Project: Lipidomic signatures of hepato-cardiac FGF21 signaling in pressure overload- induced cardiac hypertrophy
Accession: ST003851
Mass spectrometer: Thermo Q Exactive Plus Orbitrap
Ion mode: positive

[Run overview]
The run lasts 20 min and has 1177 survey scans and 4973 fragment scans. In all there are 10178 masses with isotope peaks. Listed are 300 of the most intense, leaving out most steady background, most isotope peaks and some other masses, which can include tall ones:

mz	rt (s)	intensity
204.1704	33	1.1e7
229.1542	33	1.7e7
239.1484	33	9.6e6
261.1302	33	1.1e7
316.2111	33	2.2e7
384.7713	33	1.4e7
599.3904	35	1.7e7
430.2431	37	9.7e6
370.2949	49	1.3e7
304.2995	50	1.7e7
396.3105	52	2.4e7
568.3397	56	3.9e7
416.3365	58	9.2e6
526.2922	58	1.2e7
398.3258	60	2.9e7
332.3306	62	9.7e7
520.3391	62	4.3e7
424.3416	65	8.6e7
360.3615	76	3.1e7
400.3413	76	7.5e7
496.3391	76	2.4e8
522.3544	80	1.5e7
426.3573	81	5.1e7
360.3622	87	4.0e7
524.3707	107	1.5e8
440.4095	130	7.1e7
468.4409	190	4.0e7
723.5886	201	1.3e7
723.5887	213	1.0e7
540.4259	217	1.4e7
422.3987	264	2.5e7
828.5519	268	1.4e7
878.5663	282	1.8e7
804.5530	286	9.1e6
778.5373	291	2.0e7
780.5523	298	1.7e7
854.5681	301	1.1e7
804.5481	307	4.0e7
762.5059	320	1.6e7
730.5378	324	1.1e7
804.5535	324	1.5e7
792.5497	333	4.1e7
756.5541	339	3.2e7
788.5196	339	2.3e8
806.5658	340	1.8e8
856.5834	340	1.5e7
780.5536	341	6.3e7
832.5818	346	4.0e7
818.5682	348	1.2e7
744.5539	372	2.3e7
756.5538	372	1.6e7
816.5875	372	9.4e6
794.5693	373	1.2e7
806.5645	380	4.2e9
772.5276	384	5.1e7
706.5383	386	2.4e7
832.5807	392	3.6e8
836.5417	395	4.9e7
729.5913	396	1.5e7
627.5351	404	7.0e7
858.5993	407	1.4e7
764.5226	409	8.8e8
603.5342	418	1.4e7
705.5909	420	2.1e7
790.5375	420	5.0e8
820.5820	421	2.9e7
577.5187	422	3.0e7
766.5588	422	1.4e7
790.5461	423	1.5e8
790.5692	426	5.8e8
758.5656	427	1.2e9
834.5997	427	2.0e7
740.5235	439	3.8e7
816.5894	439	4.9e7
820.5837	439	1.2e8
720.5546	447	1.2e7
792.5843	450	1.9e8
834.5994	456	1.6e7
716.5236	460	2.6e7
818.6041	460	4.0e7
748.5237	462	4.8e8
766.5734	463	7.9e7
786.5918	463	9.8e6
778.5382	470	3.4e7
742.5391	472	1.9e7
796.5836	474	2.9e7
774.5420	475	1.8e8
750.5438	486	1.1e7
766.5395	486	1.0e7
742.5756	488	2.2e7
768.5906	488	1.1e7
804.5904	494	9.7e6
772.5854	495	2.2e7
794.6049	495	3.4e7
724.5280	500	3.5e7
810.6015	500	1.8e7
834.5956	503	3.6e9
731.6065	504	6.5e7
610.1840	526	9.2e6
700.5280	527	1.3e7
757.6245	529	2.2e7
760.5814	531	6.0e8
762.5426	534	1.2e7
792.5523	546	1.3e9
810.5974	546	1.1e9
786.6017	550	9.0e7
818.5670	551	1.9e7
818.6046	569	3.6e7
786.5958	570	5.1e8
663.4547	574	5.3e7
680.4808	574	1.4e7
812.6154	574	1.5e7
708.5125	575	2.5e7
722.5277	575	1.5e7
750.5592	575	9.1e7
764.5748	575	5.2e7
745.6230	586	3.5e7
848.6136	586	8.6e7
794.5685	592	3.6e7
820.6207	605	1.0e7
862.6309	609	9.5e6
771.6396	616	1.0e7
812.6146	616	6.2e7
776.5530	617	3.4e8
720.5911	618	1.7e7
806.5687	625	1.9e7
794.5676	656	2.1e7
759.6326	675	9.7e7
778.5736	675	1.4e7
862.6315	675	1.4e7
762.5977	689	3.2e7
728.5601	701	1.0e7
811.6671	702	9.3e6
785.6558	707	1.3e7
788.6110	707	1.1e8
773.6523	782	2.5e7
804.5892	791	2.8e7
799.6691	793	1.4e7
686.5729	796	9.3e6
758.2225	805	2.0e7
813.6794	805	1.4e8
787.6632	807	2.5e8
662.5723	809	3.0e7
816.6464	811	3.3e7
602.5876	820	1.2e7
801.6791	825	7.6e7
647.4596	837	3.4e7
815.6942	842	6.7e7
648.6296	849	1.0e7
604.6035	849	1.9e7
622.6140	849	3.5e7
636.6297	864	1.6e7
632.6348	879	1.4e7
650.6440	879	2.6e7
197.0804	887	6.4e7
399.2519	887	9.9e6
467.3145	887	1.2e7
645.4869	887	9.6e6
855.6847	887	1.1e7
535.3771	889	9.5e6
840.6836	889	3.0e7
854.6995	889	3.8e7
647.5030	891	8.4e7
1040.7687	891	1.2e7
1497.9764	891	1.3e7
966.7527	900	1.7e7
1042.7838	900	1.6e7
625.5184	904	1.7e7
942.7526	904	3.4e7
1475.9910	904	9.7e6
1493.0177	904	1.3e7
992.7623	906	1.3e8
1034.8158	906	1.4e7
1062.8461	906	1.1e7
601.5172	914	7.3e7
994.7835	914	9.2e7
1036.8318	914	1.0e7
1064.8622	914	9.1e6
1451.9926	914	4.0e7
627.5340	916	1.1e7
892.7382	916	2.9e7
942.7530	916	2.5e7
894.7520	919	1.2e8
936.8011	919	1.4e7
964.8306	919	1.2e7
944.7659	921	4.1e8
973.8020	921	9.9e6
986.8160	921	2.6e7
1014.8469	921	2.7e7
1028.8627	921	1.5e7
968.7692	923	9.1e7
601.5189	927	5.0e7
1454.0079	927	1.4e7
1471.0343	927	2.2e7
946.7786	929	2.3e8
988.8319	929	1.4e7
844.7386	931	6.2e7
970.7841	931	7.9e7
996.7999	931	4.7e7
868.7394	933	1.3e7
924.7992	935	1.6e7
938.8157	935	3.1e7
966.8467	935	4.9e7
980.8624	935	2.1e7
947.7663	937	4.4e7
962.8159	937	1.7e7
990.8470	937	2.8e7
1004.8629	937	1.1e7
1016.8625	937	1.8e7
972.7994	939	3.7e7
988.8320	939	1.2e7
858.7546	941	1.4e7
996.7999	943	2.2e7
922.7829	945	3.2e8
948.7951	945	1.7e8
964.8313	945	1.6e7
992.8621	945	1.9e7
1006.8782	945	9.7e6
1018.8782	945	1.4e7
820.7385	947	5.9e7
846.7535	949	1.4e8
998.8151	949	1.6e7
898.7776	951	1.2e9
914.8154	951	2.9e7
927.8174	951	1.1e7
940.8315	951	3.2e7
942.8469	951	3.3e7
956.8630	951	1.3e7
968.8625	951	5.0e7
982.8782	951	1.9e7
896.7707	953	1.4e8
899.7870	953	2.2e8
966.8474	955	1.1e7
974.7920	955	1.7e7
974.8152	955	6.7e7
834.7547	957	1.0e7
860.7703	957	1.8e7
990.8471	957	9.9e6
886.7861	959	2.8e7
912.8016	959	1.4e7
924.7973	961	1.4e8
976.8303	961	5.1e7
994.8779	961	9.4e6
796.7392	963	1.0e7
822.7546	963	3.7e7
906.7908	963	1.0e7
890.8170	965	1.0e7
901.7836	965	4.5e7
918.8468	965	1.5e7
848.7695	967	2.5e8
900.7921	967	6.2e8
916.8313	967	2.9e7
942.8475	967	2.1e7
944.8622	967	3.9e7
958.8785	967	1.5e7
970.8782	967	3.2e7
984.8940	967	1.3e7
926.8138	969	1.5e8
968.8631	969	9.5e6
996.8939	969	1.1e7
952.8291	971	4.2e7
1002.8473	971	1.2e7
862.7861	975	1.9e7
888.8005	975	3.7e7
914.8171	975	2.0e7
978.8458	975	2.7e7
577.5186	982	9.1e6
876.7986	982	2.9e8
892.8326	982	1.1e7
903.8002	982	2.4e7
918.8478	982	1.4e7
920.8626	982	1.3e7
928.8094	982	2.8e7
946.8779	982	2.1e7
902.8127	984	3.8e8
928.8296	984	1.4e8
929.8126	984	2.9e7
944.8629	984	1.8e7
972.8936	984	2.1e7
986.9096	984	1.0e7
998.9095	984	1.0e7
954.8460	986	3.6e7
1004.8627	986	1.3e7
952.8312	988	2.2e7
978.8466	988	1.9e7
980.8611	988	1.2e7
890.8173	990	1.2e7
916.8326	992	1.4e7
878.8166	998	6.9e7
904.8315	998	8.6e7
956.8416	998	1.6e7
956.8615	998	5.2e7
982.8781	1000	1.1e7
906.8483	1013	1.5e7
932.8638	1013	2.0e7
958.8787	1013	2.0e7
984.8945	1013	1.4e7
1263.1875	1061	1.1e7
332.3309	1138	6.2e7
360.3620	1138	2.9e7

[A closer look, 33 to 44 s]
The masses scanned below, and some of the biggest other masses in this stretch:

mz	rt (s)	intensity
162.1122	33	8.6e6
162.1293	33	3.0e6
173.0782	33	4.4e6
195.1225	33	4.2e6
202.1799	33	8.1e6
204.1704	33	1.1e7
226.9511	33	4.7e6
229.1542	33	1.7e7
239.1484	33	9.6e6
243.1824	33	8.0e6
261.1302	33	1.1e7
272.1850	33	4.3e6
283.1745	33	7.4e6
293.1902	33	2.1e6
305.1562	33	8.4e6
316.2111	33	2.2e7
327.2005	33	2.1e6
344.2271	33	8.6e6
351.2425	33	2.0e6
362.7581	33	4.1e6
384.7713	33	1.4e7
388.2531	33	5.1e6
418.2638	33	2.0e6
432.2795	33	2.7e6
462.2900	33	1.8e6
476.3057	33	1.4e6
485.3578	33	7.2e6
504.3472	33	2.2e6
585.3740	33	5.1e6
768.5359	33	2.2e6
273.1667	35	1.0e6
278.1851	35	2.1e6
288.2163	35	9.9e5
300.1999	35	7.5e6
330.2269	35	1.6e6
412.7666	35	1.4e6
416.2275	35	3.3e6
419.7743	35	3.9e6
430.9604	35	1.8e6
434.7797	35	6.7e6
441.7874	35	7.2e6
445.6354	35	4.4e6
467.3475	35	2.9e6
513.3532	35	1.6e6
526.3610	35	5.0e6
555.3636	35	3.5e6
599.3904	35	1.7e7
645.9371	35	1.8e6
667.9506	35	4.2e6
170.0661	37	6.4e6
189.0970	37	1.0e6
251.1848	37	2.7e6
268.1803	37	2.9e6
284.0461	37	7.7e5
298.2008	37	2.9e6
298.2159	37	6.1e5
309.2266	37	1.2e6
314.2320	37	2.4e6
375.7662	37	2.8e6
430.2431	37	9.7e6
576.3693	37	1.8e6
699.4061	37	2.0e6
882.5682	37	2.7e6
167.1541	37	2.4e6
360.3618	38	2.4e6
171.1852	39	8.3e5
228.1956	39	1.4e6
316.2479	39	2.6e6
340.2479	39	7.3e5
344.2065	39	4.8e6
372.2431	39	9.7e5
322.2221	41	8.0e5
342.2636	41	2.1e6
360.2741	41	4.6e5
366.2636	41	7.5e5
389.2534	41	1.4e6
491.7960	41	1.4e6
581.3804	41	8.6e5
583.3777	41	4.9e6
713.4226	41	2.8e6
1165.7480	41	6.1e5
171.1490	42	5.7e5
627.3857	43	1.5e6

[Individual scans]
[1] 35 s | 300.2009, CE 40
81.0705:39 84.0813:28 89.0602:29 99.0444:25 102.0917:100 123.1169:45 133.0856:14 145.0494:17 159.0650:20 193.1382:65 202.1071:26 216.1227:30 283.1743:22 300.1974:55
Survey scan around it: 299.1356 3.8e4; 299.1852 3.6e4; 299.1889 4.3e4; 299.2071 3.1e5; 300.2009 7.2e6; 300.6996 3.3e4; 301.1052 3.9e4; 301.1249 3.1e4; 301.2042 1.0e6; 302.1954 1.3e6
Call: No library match. No confident formula. Fragments with one fitting formula: 123.1169 C9H15+, 89.0602 C4H9O2+, 84.0813 C5H10N+, 81.0705 C6H9+.

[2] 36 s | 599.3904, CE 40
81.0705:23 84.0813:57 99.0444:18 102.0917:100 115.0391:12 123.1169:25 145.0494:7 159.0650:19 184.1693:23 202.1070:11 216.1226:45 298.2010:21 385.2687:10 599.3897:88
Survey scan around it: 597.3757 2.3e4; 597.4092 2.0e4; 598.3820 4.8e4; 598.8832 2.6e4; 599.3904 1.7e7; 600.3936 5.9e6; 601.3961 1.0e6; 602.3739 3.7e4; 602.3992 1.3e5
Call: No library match. Formula candidates: C31H55N2O9+ 0.16. Fragments with one fitting formula: 123.1169 C9H15+, 115.0391 C5H7O3+, 84.0813 C5H10N+, 81.0705 C6H9+.

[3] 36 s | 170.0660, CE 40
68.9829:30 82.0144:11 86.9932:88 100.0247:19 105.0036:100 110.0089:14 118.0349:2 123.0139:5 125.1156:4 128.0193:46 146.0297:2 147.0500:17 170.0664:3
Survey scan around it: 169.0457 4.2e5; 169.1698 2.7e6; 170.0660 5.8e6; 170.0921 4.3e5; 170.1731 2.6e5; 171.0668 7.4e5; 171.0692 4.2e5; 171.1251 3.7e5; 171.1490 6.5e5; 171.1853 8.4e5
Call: Probably not a sample metabolite as such: magnesium adduct ion, MgC6H12NO3+.

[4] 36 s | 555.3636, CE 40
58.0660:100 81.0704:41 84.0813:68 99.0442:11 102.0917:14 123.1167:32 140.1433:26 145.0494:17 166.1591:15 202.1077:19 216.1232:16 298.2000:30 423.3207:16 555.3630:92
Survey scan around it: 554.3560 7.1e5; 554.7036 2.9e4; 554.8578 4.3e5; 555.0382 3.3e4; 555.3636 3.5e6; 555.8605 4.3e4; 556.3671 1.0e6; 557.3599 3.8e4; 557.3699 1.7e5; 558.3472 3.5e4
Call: C29H51N2O8+; most likely C29H50N2O8 as [M+H]+. No structure assigned.
Assigned peaks: m/z 58.0660 C3H8N+; m/z 81.0704 C6H9+; m/z 84.0813 C5H10N+; m/z 99.0442 C5H7O2+; m/z 102.0917 C5H12NO+; m/z 123.1167 C9H15+; m/z 140.1433 C9H18N+; m/z 145.0494 C6H9O4+; m/z 166.1591 C11H20N+; m/z 202.1077 C9H16NO4+; m/z 216.1232 C10H18NO4+; m/z 555.3630 precursor

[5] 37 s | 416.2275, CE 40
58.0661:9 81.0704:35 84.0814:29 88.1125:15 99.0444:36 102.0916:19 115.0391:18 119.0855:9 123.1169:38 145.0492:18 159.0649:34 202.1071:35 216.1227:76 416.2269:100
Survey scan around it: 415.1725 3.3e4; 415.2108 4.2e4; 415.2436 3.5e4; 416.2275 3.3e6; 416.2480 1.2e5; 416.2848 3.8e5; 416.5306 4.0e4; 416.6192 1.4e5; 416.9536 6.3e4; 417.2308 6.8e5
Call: C20H34NO8+; most likely C20H33NO8 as [M+H]+. No structure assigned.
Assigned peaks: m/z 58.0661 C3H8N+; m/z 81.0704 C6H9+; m/z 84.0814 C5H10N+; m/z 88.1125 C5H14N+; m/z 99.0444 C5H7O2+; m/z 102.0916 C5H12NO+; m/z 115.0391 C5H7O3+; m/z 119.0855 C9H11+; m/z 123.1169 C9H15+; m/z 145.0492 C6H9O4+; m/z 159.0649 C7H11O4+; m/z 202.1071 C9H16NO4+; m/z 216.1227 C10H18NO4+; m/z 416.2269 precursor

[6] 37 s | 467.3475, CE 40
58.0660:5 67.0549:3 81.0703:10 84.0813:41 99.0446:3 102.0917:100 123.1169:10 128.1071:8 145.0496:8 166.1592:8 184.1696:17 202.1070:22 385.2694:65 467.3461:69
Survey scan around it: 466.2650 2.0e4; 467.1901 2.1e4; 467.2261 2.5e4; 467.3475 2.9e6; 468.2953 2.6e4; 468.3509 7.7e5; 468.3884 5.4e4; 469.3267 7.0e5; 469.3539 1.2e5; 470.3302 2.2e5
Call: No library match. Formula candidates: C26H47N2O5+ 0.84. Under C26H47N2O5+: fragment formulas: 385.2694 C20H37N2O5+, 202.1070 C9H16NO4+, 184.1696 C11H22NO+, 166.1592 C11H20N+, 145.0496 C6H9O4+, 128.1071 C7H14NO+, 123.1169 C9H15+, 102.0917 C5H12NO+, 84.0813 C5H10N+, 81.0703 C6H9+, 58.0660 C3H8N+.

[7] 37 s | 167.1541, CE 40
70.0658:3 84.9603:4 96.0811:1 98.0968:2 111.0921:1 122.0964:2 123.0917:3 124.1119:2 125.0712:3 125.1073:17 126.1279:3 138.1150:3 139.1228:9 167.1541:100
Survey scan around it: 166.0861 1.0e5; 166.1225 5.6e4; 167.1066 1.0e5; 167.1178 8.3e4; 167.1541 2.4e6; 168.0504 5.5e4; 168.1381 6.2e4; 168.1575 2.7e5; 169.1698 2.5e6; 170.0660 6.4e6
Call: Ion formula C10H19N2+; adduct and structure open.
Assigned peaks: m/z 70.0658 C4H8N+ (C6H11N lost); m/z 96.0811 C6H10N+ (C4H9N lost); m/z 98.0968 C6H12N+ (C4H7N lost); m/z 111.0921 C6H11N2+ (C4H8 lost); m/z 122.0964 C8H12N+ (C2H7N lost); m/z 123.0917 C7H11N2+ (C3H8 lost); m/z 124.1119 C8H14N+ (C2H5N lost); m/z 125.1073 C7H13N2+ (C3H6 lost); m/z 126.1279 C8H16N+ (C2H3N lost); m/z 139.1228 C8H15N2+ (C2H4 lost); m/z 167.1541 precursor

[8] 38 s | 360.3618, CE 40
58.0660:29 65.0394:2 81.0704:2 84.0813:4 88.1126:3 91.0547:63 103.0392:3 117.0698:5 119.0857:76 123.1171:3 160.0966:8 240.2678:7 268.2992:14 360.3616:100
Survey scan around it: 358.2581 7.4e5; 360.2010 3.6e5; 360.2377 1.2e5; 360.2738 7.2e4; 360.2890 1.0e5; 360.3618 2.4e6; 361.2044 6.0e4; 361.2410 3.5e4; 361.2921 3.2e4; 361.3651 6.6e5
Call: C25H46N+; most likely C25H46N as [M]+. No structure assigned. Class: Benzene and substituted derivatives.
Assigned peaks: m/z 58.0660 C3H8N+; m/z 84.0813 C5H10N+; m/z 88.1126 C5H14N+; m/z 91.0547 C7H7+; m/z 117.0698 C9H9+; m/z 119.0857 C9H11+; m/z 268.2992 C18H38N+ (C7H8 lost); m/z 360.3616 precursor
Possible structures for C25H46N [M]+ (probability): 0.49 (4-ethylphenyl)methyl-dimethyl-tetradecylazanium, CCCCCCCCCCCCCC[N+](C)(C)Cc1ccc(CC)cc1; 0.13 Cetalkonium, CCCCCCCCCCCCCCCC[N+](C)(C)Cc1ccccc1; 0.38 not listed

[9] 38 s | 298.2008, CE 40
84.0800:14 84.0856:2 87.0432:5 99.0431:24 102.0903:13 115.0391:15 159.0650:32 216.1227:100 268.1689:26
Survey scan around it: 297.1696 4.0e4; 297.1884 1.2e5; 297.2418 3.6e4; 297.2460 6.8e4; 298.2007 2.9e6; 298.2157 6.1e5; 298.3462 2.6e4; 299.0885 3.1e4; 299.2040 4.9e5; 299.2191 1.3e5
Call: Ion formula C16H28NO4+; adduct and structure open.
Assigned peaks: m/z 115.0391 C5H7O3+ (C11H21NO lost); m/z 159.0650 C7H11O4+ (C9H17N lost); m/z 216.1227 C10H18NO4+ (C6H10 lost); m/z 268.1689 C15H24O4+•

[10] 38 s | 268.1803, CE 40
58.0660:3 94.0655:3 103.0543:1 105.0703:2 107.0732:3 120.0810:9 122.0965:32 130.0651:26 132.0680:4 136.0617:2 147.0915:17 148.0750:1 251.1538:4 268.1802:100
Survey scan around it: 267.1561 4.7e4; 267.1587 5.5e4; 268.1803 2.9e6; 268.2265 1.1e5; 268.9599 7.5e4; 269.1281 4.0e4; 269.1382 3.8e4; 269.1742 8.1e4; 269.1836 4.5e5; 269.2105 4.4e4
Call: C17H22N3+; most likely C17H21N3 as [M+H]+. No structure assigned.
Assigned peaks: m/z 58.0660 C3H8N+; m/z 94.0655 C6H8N+ (C11H14N2 lost); m/z 105.0703 C8H9+ (C9H13N3 lost); m/z 107.0732 C7H9N+•; m/z 120.0810 C8H10N+ (C9H12N2 lost); m/z 122.0965 C8H12N+ (C9H10N2 lost); m/z 130.0651 C9H8N+ (C8H14N2 lost); m/z 147.0915 C9H11N2+ (C8H11N lost); m/z 251.1538 C17H19N2+ (NH3 lost); m/z 268.1802 precursor

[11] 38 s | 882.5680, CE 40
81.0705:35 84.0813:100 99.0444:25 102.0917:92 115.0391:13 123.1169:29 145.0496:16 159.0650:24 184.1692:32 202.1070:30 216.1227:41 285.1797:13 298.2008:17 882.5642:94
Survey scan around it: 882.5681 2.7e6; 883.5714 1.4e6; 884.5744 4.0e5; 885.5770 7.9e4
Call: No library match. No confident formula. Fragments with one fitting formula: 123.1169 C9H15+, 115.0391 C5H7O3+, 84.0813 C5H10N+, 81.0705 C6H9+.

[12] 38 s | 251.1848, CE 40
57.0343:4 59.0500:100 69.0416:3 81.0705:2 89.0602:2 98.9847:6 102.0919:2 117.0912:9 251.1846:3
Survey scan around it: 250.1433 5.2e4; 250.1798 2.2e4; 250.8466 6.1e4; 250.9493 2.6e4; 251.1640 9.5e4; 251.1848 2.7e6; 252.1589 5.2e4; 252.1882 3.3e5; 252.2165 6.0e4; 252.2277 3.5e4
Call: Tentatively Tetrapropylene glycol, CC(O)COC(C)COC(C)COC(C)CO (C12H26O5, [M+H]+). Class: Organooxygen compounds.
Assigned peaks: m/z 59.0500 C3H7O+ (C9H20O4 lost); m/z 117.0912 C6H13O2+ (C6H14O3 lost); m/z 251.1846 precursor
Possible structures for C12H26O5 [M+H]+ (probability): 0.52 Tetrapropylene glycol, CC(O)COC(C)COC(C)COC(C)CO; 0.07 CC(O)COCC(C)OC(C)COCC(C)O; 0.06 1-[2-[2-(2-hydroxypropoxy)propoxy]propoxy]propan-2-ol, CC(O)COCC(C)OCC(C)OCC(C)O; 0.04 3-[3-[3-(3-hydroxypropoxy)propoxy]propoxy]propan-1-ol, OCCCOCCCOCCCOCCCO; 0.31 not listed

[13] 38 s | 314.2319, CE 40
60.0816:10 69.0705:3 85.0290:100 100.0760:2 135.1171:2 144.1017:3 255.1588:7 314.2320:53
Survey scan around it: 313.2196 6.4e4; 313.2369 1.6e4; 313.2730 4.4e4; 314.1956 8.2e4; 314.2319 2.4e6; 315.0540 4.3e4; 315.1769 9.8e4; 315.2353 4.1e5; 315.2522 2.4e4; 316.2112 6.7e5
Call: CAR 10:1, C17H32NO4, [M]+ (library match).
Assigned peaks: m/z 60.0816 C3H10N+; m/z 85.0290 C4H5O2+; m/z 135.1171 C10H15+ (C7H17NO4 lost); m/z 255.1588 C14H23O4+ (C3H9N lost); m/z 314.2320 precursor

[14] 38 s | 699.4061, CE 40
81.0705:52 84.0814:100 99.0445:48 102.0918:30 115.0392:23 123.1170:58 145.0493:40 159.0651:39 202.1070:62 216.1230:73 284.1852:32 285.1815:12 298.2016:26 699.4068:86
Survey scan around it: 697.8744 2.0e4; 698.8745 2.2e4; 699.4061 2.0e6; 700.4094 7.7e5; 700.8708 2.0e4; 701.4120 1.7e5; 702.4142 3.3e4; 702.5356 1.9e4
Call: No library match. No confident formula. Fragments with one fitting formula: 123.1170 C9H15+, 115.0392 C5H7O3+, 84.0814 C5H10N+, 81.0705 C6H9+.

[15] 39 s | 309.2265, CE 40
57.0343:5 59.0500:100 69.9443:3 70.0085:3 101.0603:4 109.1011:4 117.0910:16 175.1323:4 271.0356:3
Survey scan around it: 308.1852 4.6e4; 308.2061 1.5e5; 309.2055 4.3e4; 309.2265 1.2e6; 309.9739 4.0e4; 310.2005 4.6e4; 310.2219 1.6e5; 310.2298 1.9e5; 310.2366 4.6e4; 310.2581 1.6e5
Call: C15H33O6+; most likely C15H32O6 as [M+H]+. No structure assigned. Class: Organooxygen compounds.
Assigned peaks: m/z 57.0343 C3H5O+; m/z 59.0500 C3H7O+; m/z 117.0910 C6H13O2+ (C9H20O4 lost)
Possible structures for C15H32O6 [M+H]+ (probability): 0.28 PPG (5), CC(O)COC(C)COC(C)COC(C)COC(C)CO; 0.08 CC(O)COCC(C)OC(C)COCC(C)OC(C)CO; 0.04 CC(O)COC(C)COCC(C)OCC(C)OCC(C)O; 0.03 OCCCOCCCOCCCOCCCOCCCO; 0.57 not listed

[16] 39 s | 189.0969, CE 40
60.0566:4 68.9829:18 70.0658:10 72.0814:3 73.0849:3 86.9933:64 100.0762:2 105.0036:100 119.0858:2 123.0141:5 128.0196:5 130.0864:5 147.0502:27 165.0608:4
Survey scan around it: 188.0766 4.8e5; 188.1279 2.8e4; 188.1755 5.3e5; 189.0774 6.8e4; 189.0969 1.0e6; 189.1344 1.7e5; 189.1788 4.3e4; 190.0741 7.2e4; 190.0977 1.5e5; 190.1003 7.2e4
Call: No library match. No confident formula. Precursor loses C3H6 to 147.0502.

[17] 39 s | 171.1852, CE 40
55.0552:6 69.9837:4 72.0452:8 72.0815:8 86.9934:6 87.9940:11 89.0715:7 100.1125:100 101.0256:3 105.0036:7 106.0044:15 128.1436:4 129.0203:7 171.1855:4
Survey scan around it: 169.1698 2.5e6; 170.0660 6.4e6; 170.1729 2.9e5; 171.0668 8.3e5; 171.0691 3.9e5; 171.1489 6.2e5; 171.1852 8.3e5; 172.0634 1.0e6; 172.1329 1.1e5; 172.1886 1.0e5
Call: Ion formula probably C10H23N2+. This scan alone may not settle the call. The spectrum may be mixed.
Assigned peaks: m/z 55.0552 C4H7+ (C6H16N2 lost); m/z 72.0815 C4H10N+ (C6H13N lost); m/z 100.1125 C6H14N+ (C4H9N lost); m/z 128.1436 C8H18N+ (C2H5N lost); m/z 171.1855 precursor

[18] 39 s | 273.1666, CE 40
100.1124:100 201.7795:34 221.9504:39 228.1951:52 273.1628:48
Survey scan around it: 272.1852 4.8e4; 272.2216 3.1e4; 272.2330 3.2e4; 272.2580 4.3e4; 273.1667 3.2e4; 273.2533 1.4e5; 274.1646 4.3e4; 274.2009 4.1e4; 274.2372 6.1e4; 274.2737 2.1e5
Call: Ion formula C12H26NaO5+; adduct and structure open. This ion alone may not settle the call. Much of the strong signal is not assigned to this ion. The spectrum may be mixed.

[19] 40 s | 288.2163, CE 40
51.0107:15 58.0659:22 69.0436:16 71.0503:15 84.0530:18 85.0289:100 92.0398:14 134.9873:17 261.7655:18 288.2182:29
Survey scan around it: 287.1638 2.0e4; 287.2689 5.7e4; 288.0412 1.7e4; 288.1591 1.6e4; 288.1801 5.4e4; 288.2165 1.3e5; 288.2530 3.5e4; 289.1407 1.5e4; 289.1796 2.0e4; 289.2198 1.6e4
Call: Ion formula probably C15H30NO4+. Class: Fatty Acyls. The spectrum may be mixed.
Assigned peaks: m/z 51.0107 C3HN+•; m/z 58.0659 C3H8N+; m/z 71.0503 C4H7O+; m/z 85.0289 C4H5O2+; m/z 288.2182 precursor

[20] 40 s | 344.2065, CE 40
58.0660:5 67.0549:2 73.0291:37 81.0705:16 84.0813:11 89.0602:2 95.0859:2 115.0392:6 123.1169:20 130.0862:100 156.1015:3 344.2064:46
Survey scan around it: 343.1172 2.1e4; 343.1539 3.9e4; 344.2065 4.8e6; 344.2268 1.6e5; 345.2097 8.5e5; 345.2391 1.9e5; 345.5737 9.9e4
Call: Ion formula C17H30NO6+; adduct and structure open.
Assigned peaks: m/z 58.0660 C3H8N+; m/z 73.0291 C3H5O2+; m/z 81.0705 C6H9+; m/z 84.0813 C5H10N+; m/z 115.0392 C5H7O3+; m/z 123.1169 C9H15+; m/z 130.0862 C6H12NO2+; m/z 344.2064 precursor

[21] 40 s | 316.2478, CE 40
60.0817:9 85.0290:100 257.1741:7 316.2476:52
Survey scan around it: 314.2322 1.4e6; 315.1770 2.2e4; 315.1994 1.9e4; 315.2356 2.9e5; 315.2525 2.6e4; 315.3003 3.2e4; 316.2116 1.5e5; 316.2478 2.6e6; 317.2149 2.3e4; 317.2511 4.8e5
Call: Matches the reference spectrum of CAR 10:0: C17H33NO4, ion [M+H]+. The spectrum gives chain length, not branching or attachment site.
Assigned peaks: m/z 60.0817 C3H10N+; m/z 85.0290 C4H5O2+; m/z 257.1741 C14H25O4+ (C3H9N lost); m/z 316.2476 precursor

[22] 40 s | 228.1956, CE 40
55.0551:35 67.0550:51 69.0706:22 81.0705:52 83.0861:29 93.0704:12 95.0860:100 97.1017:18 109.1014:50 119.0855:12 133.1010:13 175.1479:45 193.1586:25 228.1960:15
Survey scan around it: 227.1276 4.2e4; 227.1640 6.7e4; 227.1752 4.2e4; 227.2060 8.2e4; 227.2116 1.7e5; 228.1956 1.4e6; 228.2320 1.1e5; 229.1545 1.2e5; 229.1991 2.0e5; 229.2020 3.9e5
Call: Ion formula C13H26NO2+; adduct and structure open.
Assigned peaks: m/z 55.0551 C4H7+ (C9H19NO2 lost); m/z 67.0550 C5H7+ (C8H19NO2 lost); m/z 69.0706 C5H9+ (C8H17NO2 lost); m/z 81.0705 C6H9+ (C7H17NO2 lost); m/z 83.0861 C6H11+ (C7H15NO2 lost); m/z 93.0704 C7H9+; m/z 95.0860 C7H11+ (C6H15NO2 lost); m/z 97.1017 C7H13+ (C6H13NO2 lost); m/z 109.1014 C8H13+ (C5H13NO2 lost); m/z 119.0855 C9H11+; m/z 133.1010 C10H13+; m/z 175.1479 C13H19+ (2 H2O + NH3 lost); m/z 193.1586 C13H21O+ (H2O + NH3 lost); m/z 228.1960 precursor

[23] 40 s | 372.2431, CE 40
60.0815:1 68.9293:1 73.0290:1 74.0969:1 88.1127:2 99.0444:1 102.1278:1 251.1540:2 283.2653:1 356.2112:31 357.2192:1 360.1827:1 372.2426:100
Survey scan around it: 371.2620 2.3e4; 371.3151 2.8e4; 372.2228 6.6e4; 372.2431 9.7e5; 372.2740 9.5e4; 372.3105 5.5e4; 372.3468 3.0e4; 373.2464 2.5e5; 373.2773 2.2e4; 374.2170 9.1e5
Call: [M]+ of C25H30N3. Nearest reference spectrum Gentian violet cation, CN(C)c1ccc(C(=C2C=CC(=[N+](C)C)C=C2)c2ccc(N(C)C)cc2)cc1; the fit is partial, so an isomer is as likely.
Assigned peaks: m/z 251.1540 C17H19N2+ (C8H11N lost); m/z 356.2112 C24H26N3+ (CH4 lost); m/z 372.2426 precursor

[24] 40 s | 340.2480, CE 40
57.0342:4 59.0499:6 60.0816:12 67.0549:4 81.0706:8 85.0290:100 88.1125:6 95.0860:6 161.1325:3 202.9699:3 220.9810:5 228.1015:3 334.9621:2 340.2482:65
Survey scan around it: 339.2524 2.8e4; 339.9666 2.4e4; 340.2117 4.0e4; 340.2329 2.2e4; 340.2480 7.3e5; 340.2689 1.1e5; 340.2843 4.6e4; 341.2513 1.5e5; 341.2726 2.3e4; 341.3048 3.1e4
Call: CAR 12:2, C19H33NO4, [M+H]+; acylcarnitine by its class-specific fragments. Double-bond position and branching are not determined.
Assigned peaks: m/z 57.0342 C3H5O+; m/z 59.0499 C3H7O+; m/z 60.0816 C3H10N+; m/z 67.0549 C5H7+; m/z 81.0706 C6H9+; m/z 85.0290 C4H5O2+; m/z 88.1125 C5H14N+; m/z 95.0860 C7H11+; m/z 340.2482 precursor

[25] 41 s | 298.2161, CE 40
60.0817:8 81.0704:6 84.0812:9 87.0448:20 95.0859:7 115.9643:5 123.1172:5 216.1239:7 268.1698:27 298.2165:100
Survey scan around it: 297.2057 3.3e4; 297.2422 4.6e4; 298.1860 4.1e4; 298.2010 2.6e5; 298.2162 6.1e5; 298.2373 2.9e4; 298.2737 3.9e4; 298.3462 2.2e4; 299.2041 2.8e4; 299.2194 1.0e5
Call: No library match. No confident formula. Fragments with one fitting formula: 123.1172 C9H15+, 95.0859 C7H11+, 87.0448 C4H7O2+, 84.0812 C5H10N+, 81.0704 C6H9+, 60.0817 C3H10N+.

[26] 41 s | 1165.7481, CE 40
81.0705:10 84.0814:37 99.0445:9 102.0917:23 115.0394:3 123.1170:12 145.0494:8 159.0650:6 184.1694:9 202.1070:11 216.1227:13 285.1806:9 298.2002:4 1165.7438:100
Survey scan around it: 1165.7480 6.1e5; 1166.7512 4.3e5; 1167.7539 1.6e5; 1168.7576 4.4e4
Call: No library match. No confident formula. Fragments with one fitting formula: 123.1170 C9H15+, 115.0394 C5H7O3+, 84.0814 C5H10N+, 81.0705 C6H9+.

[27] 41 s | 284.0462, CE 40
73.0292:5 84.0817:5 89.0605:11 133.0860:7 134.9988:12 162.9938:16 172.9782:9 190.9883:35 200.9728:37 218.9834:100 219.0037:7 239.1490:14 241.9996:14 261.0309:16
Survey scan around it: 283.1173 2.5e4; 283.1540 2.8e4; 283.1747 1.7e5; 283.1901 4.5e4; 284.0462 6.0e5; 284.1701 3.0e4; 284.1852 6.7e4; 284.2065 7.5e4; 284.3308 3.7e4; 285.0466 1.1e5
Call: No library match. No confident formula. Precursor loses C3H6 to 241.9996. Fragments with one fitting formula: 89.0605 C4H9O2+, 84.0817 C5H10N+, 73.0292 C3H5O2+.

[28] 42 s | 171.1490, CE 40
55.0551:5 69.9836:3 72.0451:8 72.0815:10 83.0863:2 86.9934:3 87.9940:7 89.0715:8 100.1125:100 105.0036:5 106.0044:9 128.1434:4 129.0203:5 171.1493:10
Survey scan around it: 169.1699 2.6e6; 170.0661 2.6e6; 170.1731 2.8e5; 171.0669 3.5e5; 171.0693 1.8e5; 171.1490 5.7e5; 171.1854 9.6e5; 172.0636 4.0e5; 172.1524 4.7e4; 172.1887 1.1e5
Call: C9H19N2O+; most likely C9H18N2O as [M+H]+. No structure assigned. The spectrum may be mixed.
Assigned peaks: m/z 55.0551 C4H7+ (C5H12N2O lost); m/z 72.0451 C3H6NO+ (C6H13N lost); m/z 72.0815 C4H10N+ (C5H9NO lost); m/z 89.0715 C3H9N2O+ (C6H10 lost); m/z 100.1125 C6H14N+ (C3H5NO lost); m/z 171.1493 precursor
Possible structures for C9H18N2O [M+H]+ (probability): 0.04 3-amino-N-cyclohexylpropanamide, NCCC(=O)NC1CCCCC1; 0.04 1-Cyclohexyl-3-ethylurea, CCNC(=O)NC1CCCCC1; 0.03 2-amino-N-cyclohexylpropanamide, CC(N)C(=O)NC1CCCCC1; 0.89 not listed

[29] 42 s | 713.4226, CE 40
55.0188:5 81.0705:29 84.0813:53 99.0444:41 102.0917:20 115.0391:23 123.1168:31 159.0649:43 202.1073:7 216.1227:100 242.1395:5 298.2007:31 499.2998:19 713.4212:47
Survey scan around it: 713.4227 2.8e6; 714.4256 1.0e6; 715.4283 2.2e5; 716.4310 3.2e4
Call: Ion formula probably C36H61N2O12+.
Assigned peaks: m/z 55.0188 C3H3O+; m/z 81.0705 C6H9+; m/z 84.0813 C5H10N+; m/z 99.0444 C5H7O2+; m/z 102.0917 C5H12NO+; m/z 115.0391 C5H7O3+; m/z 123.1168 C9H15+; m/z 159.0649 C7H11O4+; m/z 202.1073 C9H16NO4+; m/z 216.1227 C10H18NO4+; m/z 242.1395 C12H20NO4+; m/z 298.2007 C16H28NO4+; m/z 713.4212 precursor

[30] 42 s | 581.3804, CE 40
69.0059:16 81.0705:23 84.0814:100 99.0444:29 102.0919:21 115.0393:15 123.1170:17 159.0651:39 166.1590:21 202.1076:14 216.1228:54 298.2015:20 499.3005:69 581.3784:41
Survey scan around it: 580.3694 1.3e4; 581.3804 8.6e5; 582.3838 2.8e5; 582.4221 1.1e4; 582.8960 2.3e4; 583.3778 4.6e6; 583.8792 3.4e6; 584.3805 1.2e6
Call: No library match. Formula candidates: C31H53N2O8+ 0.13. Fragments with one fitting formula: 166.1590 C11H20N+, 123.1170 C9H15+, 115.0393 C5H7O3+, 84.0814 C5H10N+, 81.0705 C6H9+.

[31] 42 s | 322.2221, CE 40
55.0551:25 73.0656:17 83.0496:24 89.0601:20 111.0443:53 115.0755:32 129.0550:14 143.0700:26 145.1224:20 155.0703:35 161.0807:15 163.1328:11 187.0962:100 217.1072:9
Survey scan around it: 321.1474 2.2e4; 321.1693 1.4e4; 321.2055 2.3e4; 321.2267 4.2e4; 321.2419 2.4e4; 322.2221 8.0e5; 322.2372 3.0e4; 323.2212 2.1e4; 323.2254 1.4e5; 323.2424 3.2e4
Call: Ion formula C15H32NO6+; adduct and structure open.
Assigned peaks: m/z 55.0551 C4H7+; m/z 73.0656 C4H9O+; m/z 83.0496 C5H7O+; m/z 89.0601 C4H9O2+; m/z 111.0443 C6H7O2+; m/z 115.0755 C6H11O2+; m/z 129.0550 C6H9O3+; m/z 143.0700 C7H11O3+; m/z 145.1224 C8H17O2+ (C7H15NO4 lost); m/z 155.0703 C8H11O3+; m/z 161.0807 C7H13O4+ (C8H19NO2 lost); m/z 163.1328 C8H19O3+ (C7H13NO3 lost)

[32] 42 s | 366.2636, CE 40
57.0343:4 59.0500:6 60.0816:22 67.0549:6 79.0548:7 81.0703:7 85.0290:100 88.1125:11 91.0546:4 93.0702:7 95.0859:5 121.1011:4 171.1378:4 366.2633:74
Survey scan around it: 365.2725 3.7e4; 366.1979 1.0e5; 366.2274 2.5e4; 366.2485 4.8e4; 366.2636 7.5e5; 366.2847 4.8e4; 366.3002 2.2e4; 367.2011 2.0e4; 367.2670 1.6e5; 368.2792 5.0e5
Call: Ion formula C21H36NO4+; adduct and structure open. Class: Fatty Acyls.
Assigned peaks: m/z 57.0343 C3H5O+; m/z 59.0500 C3H7O+; m/z 60.0816 C3H10N+; m/z 67.0549 C5H7+; m/z 79.0548 C6H7+; m/z 81.0703 C6H9+; m/z 85.0290 C4H5O2+; m/z 88.1125 C5H14N+; m/z 93.0702 C7H9+; m/z 95.0859 C7H11+; m/z 171.1378 C10H19O2+ (C11H17NO2 lost); m/z 366.2633 precursor

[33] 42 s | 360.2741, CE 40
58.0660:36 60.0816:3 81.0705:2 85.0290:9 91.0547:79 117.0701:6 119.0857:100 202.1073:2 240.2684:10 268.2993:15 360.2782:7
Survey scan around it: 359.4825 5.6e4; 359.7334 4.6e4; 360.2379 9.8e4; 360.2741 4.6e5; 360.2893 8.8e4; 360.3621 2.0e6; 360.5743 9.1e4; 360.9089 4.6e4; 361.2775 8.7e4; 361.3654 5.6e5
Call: Ion formula probably C19H38NO5+. The spectrum may be mixed.
Assigned peaks: m/z 58.0660 C3H8N+; m/z 85.0290 C4H5O2+; m/z 91.0547 C7H7+; m/z 117.0701 C9H9+; m/z 119.0857 C9H11+; m/z 240.2684 C16H34N+ (C3H4O5 lost); m/z 360.2782 precursor

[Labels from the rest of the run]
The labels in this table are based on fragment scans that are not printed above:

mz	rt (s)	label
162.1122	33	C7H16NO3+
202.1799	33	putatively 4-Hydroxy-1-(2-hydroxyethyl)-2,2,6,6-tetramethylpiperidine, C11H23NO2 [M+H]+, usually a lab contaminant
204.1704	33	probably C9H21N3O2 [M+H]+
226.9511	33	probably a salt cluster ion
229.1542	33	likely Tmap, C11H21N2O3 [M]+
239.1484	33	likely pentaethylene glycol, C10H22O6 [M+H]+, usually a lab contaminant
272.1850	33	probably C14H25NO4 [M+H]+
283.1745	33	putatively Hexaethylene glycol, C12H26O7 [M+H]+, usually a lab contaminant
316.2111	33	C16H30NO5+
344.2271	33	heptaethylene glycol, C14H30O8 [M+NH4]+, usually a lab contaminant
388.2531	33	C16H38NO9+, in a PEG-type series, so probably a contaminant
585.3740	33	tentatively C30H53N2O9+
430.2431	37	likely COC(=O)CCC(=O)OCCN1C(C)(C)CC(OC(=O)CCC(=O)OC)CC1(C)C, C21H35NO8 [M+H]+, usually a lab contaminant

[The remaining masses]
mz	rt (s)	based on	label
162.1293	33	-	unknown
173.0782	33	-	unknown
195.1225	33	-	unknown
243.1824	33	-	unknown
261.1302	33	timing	probably [M+Na]+ of the molecule that gives 239.1484 (likely pentaethylene glycol), usually a lab contaminant
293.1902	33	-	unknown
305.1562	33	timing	probably [M+Na]+ of the molecule that gives 283.1745 (putatively Hexaethylene glycol), usually a lab contaminant
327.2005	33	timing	probably [M+H]+ of the molecule that gives 344.2271 (heptaethylene glycol), usually a lab contaminant
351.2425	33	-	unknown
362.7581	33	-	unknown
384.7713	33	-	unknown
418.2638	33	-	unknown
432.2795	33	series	likely an ethoxylated polymer, one of a series 44.026 Da apart in neutral mass
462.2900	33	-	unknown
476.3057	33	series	likely an ethoxylated polymer, one of a series 44.026 Da apart in neutral mass
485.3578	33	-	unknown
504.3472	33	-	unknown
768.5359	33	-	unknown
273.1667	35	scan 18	probably C12H26NaO5+ (the spectrum may be mixed)
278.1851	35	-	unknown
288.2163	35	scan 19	tentatively C15H30NO4+ (the spectrum may be mixed)
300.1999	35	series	likely an ethoxylated polymer, one of a series 44.026 Da apart in neutral mass
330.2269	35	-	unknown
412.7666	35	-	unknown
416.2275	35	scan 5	probably C20H33NO8 [M+H]+
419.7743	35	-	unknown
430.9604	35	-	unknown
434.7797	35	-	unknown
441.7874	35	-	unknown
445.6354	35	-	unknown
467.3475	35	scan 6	unknown
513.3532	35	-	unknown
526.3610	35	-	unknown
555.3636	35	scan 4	probably C29H50N2O8 [M+H]+
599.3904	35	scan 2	unknown
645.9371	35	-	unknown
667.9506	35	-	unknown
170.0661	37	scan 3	probably a magnesium adduct ion
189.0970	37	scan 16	unknown
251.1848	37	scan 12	tentatively Tetrapropylene glycol, C12H26O5 [M+H]+, usually a lab contaminant
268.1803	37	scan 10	probably C17H21N3 [M+H]+
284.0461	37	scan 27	unknown
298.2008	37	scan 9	C16H28NO4+
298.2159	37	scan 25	unknown
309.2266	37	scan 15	probably C15H32O6 [M+H]+
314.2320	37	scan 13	putatively CAR 10:1, C17H32NO4 [M]+
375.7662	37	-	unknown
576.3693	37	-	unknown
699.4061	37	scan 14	unknown
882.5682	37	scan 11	unknown
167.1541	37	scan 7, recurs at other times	C10H19N2+ (perhaps background, or a peak's tail)
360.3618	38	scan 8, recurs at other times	probably C25H46N [M]+ (perhaps background, or a peak's tail)
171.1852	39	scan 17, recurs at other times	tentatively C10H23N2+ (the spectrum may be mixed) (perhaps background, or a peak's tail)
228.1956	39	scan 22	C13H26NO2+
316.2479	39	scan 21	putatively CAR 10:0, C17H33NO4 [M+H]+
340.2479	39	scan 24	CAR 12:2, C19H33NO4 [M+H]+
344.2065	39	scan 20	C17H30NO6+
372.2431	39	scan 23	tentatively Gentian violet cation or an isomer, C25H30N3 [M]+, usually a lab contaminant
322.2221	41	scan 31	C15H32NO6+
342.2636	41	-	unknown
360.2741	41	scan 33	tentatively C19H38NO5+ (the spectrum may be mixed)
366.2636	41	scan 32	C21H36NO4+
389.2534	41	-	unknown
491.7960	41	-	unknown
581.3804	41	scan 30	unknown
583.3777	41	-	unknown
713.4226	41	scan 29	tentatively C36H61N2O12+
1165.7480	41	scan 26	unknown
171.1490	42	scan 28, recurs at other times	probably C9H18N2O [M+H]+ (the spectrum may be mixed) (perhaps background, or a peak's tail)
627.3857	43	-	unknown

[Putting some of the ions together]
- At 33 s, 2 masses probably come from one molecule, likely pentaethylene glycol (C10H22O6), usually a lab contaminant: 239.1484 [M+H]+ and 261.1302 [M+Na]+.
- At 33 s, 2 masses probably come from one molecule, heptaethylene glycol (C14H30O8), usually a lab contaminant: 344.2271 [M+NH4]+ and 327.2005 [M+H]+.
- At 33 s, 2 masses probably come from one molecule, putatively Hexaethylene glycol (C12H26O7), usually a lab contaminant: 283.1745 [M+H]+ and 305.1562 [M+Na]+.